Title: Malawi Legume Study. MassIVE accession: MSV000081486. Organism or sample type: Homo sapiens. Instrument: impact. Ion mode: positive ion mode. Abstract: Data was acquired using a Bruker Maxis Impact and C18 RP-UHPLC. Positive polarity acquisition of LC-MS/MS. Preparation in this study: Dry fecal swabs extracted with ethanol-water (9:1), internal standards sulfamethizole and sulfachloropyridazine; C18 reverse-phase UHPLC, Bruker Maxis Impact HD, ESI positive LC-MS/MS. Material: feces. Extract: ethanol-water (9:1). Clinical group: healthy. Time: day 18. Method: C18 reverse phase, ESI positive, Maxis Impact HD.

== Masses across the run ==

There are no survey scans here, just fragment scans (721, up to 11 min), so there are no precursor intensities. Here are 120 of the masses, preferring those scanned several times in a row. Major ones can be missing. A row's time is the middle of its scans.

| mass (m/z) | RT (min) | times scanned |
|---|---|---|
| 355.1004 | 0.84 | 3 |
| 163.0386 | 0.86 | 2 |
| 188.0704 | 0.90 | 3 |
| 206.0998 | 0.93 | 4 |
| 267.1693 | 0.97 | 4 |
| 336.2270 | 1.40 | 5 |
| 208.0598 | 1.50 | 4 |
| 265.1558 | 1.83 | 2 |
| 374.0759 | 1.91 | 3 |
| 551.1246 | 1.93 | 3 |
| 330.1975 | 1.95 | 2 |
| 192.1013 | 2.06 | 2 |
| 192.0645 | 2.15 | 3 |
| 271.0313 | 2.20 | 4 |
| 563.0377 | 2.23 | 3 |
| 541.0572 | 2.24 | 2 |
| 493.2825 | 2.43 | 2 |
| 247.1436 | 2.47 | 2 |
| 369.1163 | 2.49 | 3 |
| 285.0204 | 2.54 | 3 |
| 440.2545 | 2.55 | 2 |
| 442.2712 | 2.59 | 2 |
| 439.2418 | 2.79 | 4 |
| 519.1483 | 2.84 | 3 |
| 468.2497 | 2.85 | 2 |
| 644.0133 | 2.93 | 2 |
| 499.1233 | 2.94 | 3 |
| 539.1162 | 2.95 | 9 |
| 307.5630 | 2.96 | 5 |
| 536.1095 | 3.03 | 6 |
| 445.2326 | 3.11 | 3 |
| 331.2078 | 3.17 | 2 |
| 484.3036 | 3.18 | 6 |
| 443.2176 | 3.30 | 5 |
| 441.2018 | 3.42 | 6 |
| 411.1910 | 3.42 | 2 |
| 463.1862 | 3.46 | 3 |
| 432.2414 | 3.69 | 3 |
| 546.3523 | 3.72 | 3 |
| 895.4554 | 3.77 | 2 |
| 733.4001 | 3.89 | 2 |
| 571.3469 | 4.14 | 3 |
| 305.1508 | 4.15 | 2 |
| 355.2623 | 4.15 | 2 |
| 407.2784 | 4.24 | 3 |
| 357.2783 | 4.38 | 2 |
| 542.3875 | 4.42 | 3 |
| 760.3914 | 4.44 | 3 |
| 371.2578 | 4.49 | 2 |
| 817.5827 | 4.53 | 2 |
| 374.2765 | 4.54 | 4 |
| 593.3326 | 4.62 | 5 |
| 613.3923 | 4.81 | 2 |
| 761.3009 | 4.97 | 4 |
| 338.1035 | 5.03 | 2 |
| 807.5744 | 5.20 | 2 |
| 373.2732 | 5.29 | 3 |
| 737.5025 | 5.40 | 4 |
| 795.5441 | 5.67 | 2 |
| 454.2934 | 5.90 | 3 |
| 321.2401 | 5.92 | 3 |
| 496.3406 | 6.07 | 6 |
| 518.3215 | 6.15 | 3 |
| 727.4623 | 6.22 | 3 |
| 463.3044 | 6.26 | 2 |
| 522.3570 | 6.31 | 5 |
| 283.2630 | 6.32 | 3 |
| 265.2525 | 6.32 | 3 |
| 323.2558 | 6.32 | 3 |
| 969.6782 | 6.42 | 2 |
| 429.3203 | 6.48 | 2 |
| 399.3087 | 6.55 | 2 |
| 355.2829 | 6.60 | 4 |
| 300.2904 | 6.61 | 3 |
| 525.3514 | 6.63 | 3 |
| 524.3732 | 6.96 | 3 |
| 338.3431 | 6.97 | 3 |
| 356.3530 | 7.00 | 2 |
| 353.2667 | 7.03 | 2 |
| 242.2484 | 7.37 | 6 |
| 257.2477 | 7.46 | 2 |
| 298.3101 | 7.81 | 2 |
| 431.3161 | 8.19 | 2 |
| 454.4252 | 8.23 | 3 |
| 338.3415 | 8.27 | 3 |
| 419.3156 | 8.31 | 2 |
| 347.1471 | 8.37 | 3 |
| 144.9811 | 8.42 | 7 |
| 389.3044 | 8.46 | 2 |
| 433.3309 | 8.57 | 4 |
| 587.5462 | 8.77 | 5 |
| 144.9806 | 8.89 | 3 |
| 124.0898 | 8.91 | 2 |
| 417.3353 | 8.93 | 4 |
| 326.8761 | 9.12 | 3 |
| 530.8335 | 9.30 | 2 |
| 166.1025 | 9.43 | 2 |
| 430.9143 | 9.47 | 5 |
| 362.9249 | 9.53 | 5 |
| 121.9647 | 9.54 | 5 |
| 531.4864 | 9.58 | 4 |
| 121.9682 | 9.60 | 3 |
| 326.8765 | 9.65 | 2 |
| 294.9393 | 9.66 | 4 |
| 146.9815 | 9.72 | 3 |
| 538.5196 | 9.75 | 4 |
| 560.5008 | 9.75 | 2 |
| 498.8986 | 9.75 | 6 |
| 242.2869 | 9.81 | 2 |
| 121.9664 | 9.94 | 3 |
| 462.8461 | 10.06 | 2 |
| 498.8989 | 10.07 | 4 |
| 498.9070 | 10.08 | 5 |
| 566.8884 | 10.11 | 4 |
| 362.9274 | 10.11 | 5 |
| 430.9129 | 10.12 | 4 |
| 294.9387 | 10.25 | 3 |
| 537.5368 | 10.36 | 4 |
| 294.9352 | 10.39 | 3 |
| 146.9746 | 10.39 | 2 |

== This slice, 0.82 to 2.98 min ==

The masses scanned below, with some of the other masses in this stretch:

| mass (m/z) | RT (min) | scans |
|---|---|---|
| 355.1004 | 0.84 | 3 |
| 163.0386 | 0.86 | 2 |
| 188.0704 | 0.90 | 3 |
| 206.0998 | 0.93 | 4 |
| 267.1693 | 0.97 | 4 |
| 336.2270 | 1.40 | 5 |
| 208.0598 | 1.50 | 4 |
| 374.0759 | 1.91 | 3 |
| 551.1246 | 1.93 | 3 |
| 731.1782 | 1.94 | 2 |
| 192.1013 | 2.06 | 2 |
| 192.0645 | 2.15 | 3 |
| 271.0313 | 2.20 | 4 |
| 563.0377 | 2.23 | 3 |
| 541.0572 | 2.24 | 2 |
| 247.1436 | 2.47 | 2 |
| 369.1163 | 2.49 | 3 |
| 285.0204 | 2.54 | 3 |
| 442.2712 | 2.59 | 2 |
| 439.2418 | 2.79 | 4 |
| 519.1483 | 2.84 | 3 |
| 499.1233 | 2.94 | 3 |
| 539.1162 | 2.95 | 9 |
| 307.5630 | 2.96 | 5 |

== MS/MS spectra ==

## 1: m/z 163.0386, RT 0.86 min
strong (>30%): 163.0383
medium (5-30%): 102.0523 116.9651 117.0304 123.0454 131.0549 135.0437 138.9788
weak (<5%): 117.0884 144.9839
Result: Tentative composition C9H7O3+.

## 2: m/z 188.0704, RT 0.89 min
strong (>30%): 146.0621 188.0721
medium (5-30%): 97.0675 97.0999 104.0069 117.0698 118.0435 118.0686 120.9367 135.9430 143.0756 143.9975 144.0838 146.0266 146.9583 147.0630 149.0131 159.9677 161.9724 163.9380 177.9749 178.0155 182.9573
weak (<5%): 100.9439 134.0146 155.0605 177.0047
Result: Tentative composition C11H10NO2+. Much of the strong signal is not assigned to this ion.

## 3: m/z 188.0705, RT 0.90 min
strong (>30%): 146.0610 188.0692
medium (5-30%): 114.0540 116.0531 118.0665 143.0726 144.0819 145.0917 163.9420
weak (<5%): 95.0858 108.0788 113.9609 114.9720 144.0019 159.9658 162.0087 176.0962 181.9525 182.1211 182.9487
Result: Ion formula C11H10NO2+; adduct and structure open. (p = 0.98).
Assigned peaks: 118.0665 = C8H8N+ (loss of C3H2O2); 144.0819 = C10H10N+ (loss of CO2); 146.0610 = C9H8NO+ (loss of C2H2O); 188.0692 = C11H10NO2+ precursor

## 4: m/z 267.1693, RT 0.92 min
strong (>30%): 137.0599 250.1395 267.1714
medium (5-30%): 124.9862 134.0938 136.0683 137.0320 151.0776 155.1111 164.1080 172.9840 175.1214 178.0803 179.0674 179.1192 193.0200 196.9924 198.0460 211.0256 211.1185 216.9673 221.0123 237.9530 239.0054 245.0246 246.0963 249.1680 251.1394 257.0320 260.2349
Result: Tentative composition C14H23N2O3+. This scan alone may not settle the call.

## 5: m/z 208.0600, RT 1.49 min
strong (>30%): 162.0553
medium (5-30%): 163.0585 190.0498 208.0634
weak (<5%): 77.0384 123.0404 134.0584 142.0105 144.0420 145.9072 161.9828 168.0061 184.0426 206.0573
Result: Ion C10H10NO4+, likely [M+H]+ of C10H9NO4; structure open. (p = 0.96).
Assigned peaks: 162.0553 = C9H8NO2+ (loss of CH2O2); 190.0498 = C10H8NO3+ (loss of H2O)
Structure candidates for C10H9NO4 [M+H]+, most likely first: 2-(6-hydroxy-2-oxo-1,3-dihydroindol-3-yl)acetic acid, O=C(O)CC1C(=O)Nc2cc(O)ccc21 (8%); 2-(7-hydroxy-2-oxo-1,3-dihydroindol-3-yl)acetic acid, O=C(O)CC1C(=O)Nc2c(O)cccc21 (7%); 2-(5-hydroxy-2-oxo-1,3-dihydroindol-3-yl)acetic acid, O=C(O)CC1C(=O)Nc2ccc(O)cc21 (in silico) (5%); other (80%)

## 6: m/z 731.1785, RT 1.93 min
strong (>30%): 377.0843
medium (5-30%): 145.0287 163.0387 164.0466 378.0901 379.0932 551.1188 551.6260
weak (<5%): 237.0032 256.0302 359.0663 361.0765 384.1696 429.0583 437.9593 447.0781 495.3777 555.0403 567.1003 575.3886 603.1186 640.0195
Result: Ion formula C32H36NaO18+; adduct and structure open. (p = 0.98). Class: Organooxygen compounds.
Assigned peaks: 145.0287 = C9H5O2+; 163.0387 = C9H7O3+; 551.1188 = C26H24NaO12+ (loss of C6H12O6)

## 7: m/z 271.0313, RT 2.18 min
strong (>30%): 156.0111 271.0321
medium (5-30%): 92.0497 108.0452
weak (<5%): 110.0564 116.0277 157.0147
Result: C9H10N4O2S2, seen as [M+H]+. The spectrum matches sulfamethizole, Cc1nnc(NS(=O)(=O)c2ccc(N)cc2)s1 (MSI level 2). Regioisomers cannot be ruled out by MS2.
Assigned peaks: 92.0497 = C6H6N+ (piece *c1ccc(N)cc1); 108.0452 = C6H6NO+ (loss of C3H5N3OS2); 116.0277 = C3H6N3S+ (loss of C6H5NO2S); 156.0111 = C6H6NO2S+ (piece *S(=O)(=O)c1ccc(N)cc1); 271.0321 = C9H11N4O2S2+ precursor

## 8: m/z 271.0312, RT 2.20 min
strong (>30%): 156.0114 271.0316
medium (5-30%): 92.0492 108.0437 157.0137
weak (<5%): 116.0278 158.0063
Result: Level 2: sulfamethizole | C9H10N4O2S2 | [M+H]+ | Cc1nnc(NS(=O)(=O)c2ccc(N)cc2)s1.
Assigned peaks: 92.0492 = C6H6N+ (piece *c1ccc(N)cc1); 108.0437 = C6H6NO+ (loss of C3H5N3OS2); 116.0278 = C3H6N3S+ (loss of C6H5NO2S); 156.0114 = C6H6NO2S+ (piece *S(=O)(=O)c1ccc(N)cc1); 271.0316 = C9H11N4O2S2+ precursor

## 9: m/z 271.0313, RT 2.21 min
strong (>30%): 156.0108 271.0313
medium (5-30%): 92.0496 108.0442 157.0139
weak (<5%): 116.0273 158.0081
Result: Level 2: sulfamethizole | C9H10N4O2S2 | [M+H]+ | Cc1nnc(NS(=O)(=O)c2ccc(N)cc2)s1.
Assigned peaks: 92.0496 = C6H6N+ (piece *c1ccc(N)cc1); 108.0442 = C6H6NO+ (loss of C3H5N3OS2); 116.0273 = C3H6N3S+ (loss of C6H5NO2S); 156.0108 = C6H6NO2S+ (piece *S(=O)(=O)c1ccc(N)cc1); 158.0081 = C6H8NS2+ (loss of C3H3N3O2); 271.0313 = C9H11N4O2S2+ precursor

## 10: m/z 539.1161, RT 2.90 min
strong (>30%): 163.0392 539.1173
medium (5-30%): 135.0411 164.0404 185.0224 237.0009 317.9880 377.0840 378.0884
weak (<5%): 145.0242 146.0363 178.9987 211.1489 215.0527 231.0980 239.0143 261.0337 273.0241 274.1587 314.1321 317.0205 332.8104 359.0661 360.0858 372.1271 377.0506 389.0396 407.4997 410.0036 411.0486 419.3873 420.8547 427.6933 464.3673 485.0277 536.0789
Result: Ion C25H24NaO12+, likely [M+Na]+ of C25H24O12; structure open. (p = 1.00).
Assigned peaks: 135.0411 = C6H8NaO2+; 163.0392 = C9H7O3+; 211.1489 = C16H19+; 215.0527 = C7H12NaO6+; 231.0980 = C12H16NaO3+; 237.0009 = C8H6NaO7+; 539.1173 = C25H24NaO12+ precursor
Structure candidates for C25H24O12 [M+Na]+, most likely first: 3,4-di-O-caffeoylquinic acid, O=C(C=Cc1ccc(O)c(O)c1)OC1CC(O)(C(=O)O)CC(O)C1OC(=O)C=Cc1ccc(O)c(O)c1 (28%); Isochlorogenic acid A, O=C(C=Cc1ccc(O)c(O)c1)OC1CC(O)(C(=O)O)CC(OC(=O)C=Cc2ccc(O)c(O)c2)C1O (13%); O=C(C=Cc1ccc(O)c(O)c1)OC1CC(O)(C(=O)O)CC(O)C1OC(=O)C=Cc1cccc(O)c1O (8%); Cynarin, O=C(C=Cc1ccc(O)c(O)c1)OC1CC(OC(=O)C=Cc2ccc(O)c(O)c2)(C(=O)O)CC(O)C1O (8%); O=C(C=Cc1ccc(O)c(O)c1)OC(=O)C1(O)CC(O)C(O)C(OC(=O)C=Cc2ccc(O)c(O)c2)C1 (in silico) (3%); other (40%)

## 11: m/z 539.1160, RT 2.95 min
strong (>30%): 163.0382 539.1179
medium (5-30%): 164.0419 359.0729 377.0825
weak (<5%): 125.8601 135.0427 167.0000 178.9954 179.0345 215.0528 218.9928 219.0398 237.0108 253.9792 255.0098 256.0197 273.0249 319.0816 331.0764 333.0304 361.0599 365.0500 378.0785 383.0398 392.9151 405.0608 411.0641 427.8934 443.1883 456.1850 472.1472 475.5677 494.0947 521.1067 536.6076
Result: Isochlorogenic acid A, O=C(C=Cc1ccc(O)c(O)c1)OC1CC(O)(C(=O)O)CC(OC(=O)C=Cc2ccc(O)c(O)c2)C1O or a close isomer (C25H24O12, [M+Na]+). (p = 0.91).
Assigned peaks: 135.0427 = C6H8NaO2+; 163.0382 = C9H7O3+; 179.0345 = C9H7O4+; 215.0528 = C7H12NaO6+; 273.0249 = C10H9O9+; 359.0729 = C16H16NaO8+ (loss of C9H8O4); 377.0825 = C16H18NaO9+ (loss of C9H6O3); 521.1067 = C25H22NaO11+ (loss of H2O); 539.1179 = C25H24NaO12+ precursor
Structure candidates for C25H24O12 [M+Na]+, most likely first: Isochlorogenic acid A, O=C(C=Cc1ccc(O)c(O)c1)OC1CC(O)(C(=O)O)CC(OC(=O)C=Cc2ccc(O)c(O)c2)C1O (26%); O=C(C=Cc1ccc(O)c(O)c1)OC1CC(OC(=O)C=Cc2ccc(O)c(O)c2)C(O)C(O)(C(=O)O)C1 (12%); 1,4-Dicaffeoylquinic acid, O=C(C=Cc1ccc(O)c(O)c1)OC1C(O)CC(OC(=O)C=Cc2ccc(O)c(O)c2)(C(=O)O)CC1O (9%); O=C(C=Cc1ccc(O)c(O)c1)OC1CCC(OC(=O)C=Cc2ccc(O)c(O)c2)(C(=O)O)C(O)C1O (6%); O=C(C=Cc1ccc(O)c(O)c1)OC1CC(O)(C(=O)O)CC(O)C1OC(=O)C=Cc1cccc(O)c1O (5%); other (42%)

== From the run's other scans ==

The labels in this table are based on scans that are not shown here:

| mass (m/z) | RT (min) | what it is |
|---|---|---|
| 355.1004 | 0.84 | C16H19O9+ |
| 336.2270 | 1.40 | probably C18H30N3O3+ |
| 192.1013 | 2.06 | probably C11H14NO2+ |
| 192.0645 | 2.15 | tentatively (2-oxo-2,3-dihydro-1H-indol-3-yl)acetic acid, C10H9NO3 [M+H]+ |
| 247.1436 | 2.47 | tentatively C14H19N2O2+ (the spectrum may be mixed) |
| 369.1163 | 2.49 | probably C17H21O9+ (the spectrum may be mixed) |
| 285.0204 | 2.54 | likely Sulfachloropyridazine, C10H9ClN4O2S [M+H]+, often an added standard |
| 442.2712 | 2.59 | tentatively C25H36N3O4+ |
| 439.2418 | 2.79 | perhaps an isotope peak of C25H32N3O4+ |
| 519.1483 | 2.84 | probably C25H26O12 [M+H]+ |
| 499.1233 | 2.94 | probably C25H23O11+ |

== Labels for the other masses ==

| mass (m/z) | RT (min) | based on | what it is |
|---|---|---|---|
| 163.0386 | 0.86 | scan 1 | tentatively C9H7O3+ |
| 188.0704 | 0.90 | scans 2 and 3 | tentatively C11H10NO2+ (the spectrum may be mixed) |
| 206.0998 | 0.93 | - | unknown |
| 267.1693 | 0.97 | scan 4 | tentatively C14H23N2O3+ |
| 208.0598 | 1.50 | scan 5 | probably C10H9NO4 [M+H]+ |
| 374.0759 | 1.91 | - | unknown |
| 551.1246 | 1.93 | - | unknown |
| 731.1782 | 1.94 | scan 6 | C32H36NaO18+ |
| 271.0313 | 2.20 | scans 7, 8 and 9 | putatively sulfamethizole, C9H10N4O2S2 [M+H]+, often an added standard |
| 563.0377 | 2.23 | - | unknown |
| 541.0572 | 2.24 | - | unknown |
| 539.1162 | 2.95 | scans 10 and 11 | Isochlorogenic acid A or an isomer, C25H24O12 [M+Na]+ |
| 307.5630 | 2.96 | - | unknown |